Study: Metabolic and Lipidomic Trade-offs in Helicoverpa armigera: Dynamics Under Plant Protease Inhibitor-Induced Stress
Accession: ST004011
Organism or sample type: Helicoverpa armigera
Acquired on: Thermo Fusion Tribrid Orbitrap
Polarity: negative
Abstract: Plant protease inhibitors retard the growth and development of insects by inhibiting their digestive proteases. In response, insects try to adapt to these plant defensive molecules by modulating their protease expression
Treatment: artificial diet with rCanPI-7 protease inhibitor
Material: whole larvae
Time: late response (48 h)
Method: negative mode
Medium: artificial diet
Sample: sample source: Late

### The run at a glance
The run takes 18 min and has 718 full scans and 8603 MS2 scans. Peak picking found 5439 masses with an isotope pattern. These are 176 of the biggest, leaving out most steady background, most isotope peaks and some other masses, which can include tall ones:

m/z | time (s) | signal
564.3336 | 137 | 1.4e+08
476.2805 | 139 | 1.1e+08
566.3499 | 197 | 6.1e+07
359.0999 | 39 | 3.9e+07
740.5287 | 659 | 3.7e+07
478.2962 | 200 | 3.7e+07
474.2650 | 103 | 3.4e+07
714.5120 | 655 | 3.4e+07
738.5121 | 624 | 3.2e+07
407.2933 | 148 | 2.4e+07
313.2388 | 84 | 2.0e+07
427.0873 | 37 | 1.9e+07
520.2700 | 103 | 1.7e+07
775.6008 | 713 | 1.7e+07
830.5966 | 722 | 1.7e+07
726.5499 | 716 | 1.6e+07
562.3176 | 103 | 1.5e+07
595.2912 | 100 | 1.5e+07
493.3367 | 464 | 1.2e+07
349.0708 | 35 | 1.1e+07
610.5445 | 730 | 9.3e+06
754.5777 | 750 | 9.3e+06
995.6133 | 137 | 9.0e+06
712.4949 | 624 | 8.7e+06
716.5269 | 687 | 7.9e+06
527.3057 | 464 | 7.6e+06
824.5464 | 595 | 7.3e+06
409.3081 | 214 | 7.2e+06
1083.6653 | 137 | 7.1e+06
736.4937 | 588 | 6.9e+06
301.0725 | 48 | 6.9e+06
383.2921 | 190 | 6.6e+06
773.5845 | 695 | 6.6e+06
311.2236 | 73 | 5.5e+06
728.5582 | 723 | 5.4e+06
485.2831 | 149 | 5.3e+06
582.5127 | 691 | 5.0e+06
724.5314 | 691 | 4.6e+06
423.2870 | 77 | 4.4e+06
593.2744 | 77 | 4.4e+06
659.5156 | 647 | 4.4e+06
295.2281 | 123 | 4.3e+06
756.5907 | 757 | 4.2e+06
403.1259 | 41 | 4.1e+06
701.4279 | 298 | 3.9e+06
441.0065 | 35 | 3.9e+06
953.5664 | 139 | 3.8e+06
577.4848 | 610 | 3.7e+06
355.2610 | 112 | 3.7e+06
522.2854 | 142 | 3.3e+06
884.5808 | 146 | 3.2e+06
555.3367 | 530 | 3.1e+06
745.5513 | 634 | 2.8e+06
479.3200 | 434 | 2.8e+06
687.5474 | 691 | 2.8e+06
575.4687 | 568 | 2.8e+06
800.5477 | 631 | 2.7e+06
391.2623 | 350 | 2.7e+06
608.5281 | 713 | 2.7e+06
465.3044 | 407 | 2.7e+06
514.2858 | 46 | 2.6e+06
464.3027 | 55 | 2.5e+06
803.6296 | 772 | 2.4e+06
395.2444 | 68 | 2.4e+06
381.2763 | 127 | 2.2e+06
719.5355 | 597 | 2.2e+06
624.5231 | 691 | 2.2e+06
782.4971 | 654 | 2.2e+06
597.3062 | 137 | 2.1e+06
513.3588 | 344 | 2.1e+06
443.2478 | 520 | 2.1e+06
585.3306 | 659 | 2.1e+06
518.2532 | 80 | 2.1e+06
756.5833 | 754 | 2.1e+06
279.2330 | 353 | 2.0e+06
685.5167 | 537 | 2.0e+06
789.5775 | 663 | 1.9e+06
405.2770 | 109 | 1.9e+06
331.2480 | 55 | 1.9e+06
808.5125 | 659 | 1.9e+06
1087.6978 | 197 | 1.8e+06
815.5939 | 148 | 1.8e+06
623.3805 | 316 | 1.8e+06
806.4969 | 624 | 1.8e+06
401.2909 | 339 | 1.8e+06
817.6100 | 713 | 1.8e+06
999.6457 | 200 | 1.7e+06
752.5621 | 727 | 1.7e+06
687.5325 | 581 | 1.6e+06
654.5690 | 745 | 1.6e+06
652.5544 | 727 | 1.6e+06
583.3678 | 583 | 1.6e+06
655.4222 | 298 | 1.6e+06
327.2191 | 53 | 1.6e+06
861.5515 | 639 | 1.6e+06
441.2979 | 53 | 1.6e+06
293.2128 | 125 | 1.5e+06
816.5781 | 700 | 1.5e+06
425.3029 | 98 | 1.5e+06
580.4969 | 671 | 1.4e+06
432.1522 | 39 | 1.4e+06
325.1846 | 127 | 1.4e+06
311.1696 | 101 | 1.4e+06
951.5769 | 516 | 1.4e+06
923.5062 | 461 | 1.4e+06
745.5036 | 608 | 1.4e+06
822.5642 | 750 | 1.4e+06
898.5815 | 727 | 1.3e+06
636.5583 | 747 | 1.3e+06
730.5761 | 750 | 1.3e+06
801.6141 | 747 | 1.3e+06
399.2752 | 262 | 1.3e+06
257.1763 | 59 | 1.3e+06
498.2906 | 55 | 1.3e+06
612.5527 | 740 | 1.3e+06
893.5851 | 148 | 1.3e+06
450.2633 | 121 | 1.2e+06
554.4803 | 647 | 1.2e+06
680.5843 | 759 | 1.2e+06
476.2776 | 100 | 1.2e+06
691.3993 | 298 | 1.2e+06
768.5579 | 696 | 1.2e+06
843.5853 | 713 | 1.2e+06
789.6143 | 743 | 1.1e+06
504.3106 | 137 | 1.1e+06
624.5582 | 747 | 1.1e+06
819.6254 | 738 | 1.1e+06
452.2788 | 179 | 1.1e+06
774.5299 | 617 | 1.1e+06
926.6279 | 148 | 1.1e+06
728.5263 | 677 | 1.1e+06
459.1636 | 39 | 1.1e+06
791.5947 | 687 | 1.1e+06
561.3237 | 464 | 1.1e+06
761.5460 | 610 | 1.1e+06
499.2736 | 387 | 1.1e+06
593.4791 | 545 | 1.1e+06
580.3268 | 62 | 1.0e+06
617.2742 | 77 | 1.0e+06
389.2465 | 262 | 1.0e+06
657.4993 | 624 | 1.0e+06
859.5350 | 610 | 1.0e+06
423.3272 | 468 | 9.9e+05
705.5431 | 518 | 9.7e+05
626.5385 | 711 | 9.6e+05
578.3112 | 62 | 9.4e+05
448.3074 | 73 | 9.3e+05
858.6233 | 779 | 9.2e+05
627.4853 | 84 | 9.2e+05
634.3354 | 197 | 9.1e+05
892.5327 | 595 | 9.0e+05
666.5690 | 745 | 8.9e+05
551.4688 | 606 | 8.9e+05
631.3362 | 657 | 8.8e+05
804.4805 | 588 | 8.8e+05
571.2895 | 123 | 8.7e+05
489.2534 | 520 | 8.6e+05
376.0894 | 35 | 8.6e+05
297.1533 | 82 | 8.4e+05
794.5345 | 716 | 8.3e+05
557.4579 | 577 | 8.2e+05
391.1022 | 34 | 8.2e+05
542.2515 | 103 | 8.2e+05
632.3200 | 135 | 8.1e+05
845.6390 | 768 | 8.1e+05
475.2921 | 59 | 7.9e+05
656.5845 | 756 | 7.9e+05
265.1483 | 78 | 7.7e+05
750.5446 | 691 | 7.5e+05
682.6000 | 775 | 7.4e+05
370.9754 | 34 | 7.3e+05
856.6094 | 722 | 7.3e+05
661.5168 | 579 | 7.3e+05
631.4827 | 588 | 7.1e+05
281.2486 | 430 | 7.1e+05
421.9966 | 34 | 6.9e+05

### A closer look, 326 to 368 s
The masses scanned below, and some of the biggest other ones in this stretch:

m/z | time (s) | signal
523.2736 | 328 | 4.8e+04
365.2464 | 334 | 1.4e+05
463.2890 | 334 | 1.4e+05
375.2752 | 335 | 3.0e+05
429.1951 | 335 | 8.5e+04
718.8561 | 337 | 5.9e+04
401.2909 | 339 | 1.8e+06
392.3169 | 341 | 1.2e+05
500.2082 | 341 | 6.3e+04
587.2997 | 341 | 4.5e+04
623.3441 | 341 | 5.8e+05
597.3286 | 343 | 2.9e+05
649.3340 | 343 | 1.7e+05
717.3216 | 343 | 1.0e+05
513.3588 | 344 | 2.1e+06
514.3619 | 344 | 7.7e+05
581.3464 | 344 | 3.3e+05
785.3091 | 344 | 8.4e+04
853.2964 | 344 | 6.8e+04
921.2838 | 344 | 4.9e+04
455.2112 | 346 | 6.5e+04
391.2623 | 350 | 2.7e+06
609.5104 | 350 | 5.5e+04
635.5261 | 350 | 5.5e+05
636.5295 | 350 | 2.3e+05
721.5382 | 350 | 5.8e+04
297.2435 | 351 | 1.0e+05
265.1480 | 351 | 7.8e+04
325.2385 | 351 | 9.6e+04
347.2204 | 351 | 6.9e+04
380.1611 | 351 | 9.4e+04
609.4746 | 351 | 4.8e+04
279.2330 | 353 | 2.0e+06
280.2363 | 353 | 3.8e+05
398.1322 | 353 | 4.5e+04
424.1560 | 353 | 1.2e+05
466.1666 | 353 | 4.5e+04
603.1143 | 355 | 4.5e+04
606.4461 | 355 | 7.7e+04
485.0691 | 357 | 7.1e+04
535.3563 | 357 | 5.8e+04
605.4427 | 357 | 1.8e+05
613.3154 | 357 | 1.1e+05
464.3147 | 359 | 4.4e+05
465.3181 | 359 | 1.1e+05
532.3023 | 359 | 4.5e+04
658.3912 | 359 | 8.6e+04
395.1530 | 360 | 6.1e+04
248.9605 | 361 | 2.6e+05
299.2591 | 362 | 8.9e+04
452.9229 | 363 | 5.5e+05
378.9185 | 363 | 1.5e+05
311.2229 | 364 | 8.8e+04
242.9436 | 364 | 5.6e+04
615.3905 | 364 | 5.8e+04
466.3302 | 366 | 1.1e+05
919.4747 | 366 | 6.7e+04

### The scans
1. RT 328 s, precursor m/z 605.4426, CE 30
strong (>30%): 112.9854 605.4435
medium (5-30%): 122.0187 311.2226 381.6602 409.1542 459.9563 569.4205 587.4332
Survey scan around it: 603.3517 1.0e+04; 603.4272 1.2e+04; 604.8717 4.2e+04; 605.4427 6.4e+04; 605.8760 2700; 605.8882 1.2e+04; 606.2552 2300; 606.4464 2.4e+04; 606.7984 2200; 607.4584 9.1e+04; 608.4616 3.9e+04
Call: Neutral losses: H2O to 587.4332, 2 H2O to 569.4205. Best ion formula, uncertain: C36H61O7-.

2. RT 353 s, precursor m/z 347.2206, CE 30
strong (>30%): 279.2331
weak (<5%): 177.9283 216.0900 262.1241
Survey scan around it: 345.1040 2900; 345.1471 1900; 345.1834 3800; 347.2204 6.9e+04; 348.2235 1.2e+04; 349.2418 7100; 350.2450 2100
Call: Composition C19H32NaO4-; not identified further. This ion alone may not settle the call.

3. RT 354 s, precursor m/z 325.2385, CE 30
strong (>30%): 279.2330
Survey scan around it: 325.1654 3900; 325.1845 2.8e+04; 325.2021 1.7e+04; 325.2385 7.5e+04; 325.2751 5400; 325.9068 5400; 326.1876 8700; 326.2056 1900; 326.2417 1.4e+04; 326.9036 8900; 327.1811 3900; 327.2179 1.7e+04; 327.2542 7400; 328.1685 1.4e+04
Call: Composition C19H33O4-; not identified further.

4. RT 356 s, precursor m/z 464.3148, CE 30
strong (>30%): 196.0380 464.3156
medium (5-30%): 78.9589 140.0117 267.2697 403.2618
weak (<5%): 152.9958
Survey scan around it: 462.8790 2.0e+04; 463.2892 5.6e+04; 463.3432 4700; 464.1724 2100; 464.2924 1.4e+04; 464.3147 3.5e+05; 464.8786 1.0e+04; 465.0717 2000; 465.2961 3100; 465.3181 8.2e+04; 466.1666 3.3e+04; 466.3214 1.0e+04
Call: Composition C23H47NO6P-; not identified further. Likely class: Glycerophospholipids.

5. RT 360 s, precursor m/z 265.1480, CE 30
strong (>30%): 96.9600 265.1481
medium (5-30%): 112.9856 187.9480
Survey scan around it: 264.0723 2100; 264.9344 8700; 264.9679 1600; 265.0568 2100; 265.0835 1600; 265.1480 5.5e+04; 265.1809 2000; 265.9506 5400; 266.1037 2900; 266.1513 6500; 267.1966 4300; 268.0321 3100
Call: Ion C12H25O4S-, likely [M-H]- of C12H26O4S; structure open.

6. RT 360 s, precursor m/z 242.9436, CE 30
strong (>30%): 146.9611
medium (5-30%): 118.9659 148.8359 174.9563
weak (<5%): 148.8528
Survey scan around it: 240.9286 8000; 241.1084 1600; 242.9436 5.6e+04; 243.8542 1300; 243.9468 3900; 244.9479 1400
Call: Likely inorganic or metal-containing ion.

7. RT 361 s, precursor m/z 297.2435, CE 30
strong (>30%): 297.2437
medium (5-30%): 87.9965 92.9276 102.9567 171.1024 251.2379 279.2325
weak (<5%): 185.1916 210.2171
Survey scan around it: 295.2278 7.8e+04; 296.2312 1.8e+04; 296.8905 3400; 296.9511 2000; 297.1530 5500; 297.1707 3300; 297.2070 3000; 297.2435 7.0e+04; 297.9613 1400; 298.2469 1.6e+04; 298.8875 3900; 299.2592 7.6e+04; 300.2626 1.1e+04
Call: Neutral losses: H2O to 279.2325, CH2O2 to 251.2379. Best ion formula, uncertain: C18H33O3-.

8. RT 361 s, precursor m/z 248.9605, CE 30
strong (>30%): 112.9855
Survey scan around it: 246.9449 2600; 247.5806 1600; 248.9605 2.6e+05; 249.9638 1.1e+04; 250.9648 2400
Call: Likely inorganic or metal-containing ion.

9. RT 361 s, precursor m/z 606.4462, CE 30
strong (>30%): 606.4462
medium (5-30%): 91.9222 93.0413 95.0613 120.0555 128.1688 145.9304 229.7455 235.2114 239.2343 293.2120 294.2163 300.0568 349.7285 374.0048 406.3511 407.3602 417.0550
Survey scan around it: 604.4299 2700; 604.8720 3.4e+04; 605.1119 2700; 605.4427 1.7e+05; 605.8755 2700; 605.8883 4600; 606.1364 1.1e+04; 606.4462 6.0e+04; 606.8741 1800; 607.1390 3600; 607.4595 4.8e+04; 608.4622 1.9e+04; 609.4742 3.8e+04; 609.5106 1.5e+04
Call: Best ion formula, uncertain: C36H61O7-. What was isolated is the M+1 isotope of that ion.

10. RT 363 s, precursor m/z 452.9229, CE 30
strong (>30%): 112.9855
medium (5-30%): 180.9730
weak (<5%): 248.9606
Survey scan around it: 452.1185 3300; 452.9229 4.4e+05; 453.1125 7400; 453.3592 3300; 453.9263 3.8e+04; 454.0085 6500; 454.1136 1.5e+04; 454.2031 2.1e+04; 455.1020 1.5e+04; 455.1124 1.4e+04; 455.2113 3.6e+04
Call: Reads as salt cluster ion (C7H7O14Na6-).

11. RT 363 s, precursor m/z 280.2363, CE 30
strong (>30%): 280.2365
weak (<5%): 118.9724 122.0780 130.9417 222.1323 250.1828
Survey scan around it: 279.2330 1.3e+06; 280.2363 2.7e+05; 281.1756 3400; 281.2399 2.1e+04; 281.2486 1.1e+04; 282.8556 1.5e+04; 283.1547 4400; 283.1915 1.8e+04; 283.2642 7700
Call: Best ion formula, uncertain: C18H31O2-. What was isolated is the M+1 isotope of that ion.

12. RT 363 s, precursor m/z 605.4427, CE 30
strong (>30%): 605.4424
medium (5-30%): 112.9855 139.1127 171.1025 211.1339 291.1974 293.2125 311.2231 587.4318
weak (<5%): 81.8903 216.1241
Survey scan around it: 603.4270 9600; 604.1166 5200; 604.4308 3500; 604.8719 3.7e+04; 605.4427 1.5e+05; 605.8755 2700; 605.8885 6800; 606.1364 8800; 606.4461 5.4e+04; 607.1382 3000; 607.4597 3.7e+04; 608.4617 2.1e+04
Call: Neutral losses: H2O to 587.4318. Best ion formula, uncertain: C36H61O7-.

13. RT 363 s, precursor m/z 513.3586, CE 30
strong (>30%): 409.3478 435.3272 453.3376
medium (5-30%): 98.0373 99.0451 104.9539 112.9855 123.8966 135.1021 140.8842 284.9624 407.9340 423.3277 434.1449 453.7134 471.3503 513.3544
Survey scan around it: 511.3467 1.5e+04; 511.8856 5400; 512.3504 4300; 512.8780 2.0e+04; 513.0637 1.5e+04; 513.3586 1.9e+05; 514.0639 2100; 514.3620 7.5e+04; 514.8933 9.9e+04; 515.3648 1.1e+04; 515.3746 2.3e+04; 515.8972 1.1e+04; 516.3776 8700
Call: Neutral losses: C2H4O2 to 453.3376. Best ion formula, uncertain: C32H49O5-.

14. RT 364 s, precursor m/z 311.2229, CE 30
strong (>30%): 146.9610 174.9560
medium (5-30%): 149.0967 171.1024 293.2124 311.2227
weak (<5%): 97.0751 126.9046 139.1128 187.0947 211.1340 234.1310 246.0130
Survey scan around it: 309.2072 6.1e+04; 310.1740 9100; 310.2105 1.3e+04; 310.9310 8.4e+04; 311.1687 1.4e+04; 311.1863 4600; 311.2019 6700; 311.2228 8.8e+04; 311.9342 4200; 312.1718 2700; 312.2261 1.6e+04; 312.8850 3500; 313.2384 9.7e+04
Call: Best ion formula, uncertain: C18H31O4-. Some main peaks are unassigned, so the spectrum may be mixed. The spectrum may be mixed.

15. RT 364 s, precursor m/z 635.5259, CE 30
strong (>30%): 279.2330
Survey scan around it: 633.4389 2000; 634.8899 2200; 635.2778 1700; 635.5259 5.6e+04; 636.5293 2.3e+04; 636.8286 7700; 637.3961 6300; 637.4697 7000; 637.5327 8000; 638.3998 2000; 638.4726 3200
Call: Best ion formula, uncertain: C39H71O6-.

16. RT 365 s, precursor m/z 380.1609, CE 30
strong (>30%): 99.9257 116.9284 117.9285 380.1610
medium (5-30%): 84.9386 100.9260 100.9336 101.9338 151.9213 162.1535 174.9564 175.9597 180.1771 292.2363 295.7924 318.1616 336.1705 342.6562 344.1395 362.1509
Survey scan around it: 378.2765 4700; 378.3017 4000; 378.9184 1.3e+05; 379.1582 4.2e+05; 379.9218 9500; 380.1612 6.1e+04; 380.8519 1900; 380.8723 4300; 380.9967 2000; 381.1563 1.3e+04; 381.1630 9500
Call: Neutral losses: 2 H2O to 344.1395, CO2 to 336.1705. Formula: undetermined. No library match.

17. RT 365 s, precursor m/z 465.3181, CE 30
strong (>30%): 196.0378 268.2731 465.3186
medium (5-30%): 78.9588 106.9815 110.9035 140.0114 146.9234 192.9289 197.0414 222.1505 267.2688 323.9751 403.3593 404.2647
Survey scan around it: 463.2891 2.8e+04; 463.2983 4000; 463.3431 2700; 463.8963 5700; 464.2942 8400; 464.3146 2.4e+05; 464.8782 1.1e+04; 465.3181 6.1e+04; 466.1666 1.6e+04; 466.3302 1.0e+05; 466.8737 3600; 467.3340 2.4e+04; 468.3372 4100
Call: Composition C23H47NO6P-; not identified further. What was isolated is the M+1 isotope of that ion.

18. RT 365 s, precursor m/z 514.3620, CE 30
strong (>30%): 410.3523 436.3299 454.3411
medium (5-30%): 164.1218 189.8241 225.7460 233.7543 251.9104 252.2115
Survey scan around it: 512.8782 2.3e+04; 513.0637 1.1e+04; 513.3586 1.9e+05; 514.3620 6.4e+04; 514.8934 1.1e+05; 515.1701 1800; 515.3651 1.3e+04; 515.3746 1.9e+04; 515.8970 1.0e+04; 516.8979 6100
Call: Neutral losses: C2H4O2 to 454.3411. Best ion formula, uncertain: C32H49O5-. What was isolated is the M+1 isotope of that ion. The spectrum may be mixed.

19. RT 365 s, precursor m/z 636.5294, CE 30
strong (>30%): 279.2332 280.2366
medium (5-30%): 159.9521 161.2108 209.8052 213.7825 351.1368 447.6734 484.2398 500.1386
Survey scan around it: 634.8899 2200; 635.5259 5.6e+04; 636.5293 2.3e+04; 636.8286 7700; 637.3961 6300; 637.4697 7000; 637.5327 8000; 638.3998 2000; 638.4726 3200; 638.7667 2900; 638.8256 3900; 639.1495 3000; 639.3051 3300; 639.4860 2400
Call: Composition C39H71O6-; not identified further. What was isolated is the M+1 isotope of that ion.

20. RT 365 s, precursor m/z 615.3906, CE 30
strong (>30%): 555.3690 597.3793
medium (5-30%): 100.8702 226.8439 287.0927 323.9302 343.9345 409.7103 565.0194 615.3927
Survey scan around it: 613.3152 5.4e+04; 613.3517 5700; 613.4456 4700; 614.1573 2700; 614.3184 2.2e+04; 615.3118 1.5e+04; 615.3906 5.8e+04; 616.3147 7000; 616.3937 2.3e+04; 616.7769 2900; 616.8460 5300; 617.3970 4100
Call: Composition C36H55O8-; not identified further.

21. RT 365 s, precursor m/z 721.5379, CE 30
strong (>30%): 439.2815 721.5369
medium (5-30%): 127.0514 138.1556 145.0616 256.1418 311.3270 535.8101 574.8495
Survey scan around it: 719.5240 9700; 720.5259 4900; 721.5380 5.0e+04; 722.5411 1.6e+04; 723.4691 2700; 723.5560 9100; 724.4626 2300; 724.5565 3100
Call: Ranked ion formulas (unconfirmed): C41H73N2O8-, score 0.14. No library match.

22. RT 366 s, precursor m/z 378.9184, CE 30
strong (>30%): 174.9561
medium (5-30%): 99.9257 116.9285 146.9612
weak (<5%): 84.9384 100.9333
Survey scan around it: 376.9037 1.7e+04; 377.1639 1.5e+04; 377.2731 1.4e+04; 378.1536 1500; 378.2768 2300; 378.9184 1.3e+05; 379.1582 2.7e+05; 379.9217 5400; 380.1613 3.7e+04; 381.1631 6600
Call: Likely inorganic or metal-containing ion. A better scan would help confirm this. The spectrum may be mixed.

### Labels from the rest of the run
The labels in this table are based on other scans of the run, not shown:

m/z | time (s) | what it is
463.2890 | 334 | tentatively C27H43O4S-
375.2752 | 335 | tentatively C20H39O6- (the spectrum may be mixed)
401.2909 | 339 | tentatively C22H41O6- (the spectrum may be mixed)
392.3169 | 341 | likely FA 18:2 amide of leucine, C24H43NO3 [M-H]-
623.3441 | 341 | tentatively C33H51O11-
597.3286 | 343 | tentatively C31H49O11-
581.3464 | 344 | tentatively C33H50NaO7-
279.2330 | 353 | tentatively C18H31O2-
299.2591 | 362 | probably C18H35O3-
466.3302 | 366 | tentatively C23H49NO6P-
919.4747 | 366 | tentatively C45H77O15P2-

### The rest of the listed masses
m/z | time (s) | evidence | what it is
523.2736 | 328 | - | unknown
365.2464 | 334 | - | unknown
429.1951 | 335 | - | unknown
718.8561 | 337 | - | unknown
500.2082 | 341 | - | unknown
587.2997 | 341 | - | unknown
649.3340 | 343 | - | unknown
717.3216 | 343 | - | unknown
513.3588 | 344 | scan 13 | tentatively C32H49O5-
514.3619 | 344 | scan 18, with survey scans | probably an isotope peak of 513.3588
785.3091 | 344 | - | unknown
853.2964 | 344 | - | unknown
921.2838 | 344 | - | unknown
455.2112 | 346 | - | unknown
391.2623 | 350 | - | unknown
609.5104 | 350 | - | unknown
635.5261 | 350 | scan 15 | tentatively C39H71O6-
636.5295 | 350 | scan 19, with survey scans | probably an isotope peak of 635.5261
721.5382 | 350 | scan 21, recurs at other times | unknown (perhaps background, or a peak's tail)
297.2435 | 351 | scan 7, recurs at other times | tentatively C18H33O3- (perhaps background, or a peak's tail)
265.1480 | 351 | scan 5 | probably C12H26O4S [M-H]-
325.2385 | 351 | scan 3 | C19H33O4-
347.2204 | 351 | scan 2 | probably C19H32NaO4-
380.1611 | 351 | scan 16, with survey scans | probably an isotope peak of 379.1583
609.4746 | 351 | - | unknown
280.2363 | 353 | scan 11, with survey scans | probably an isotope peak of 279.2330
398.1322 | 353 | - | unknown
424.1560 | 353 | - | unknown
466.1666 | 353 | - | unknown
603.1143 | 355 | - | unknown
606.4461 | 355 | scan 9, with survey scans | probably an isotope peak of 605.4427
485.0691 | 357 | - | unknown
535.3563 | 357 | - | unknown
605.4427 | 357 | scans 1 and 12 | tentatively C36H61O7-
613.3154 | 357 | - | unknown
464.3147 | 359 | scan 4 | C23H47NO6P-
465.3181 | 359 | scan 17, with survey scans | probably an isotope peak of 464.3147
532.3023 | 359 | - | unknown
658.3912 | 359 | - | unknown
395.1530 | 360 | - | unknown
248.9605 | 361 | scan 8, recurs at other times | probably an inorganic or metal-containing ion (perhaps background, or a peak's tail)
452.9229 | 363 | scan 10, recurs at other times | probably a salt cluster ion (perhaps background, or a peak's tail)
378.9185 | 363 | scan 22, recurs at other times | probably an inorganic or metal-containing ion (perhaps background, or a peak's tail)
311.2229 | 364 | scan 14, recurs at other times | tentatively C18H31O4- (the spectrum may be mixed) (perhaps background, or a peak's tail)
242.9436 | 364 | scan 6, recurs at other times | probably an inorganic or metal-containing ion (perhaps background, or a peak's tail)
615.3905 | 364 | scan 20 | C36H55O8-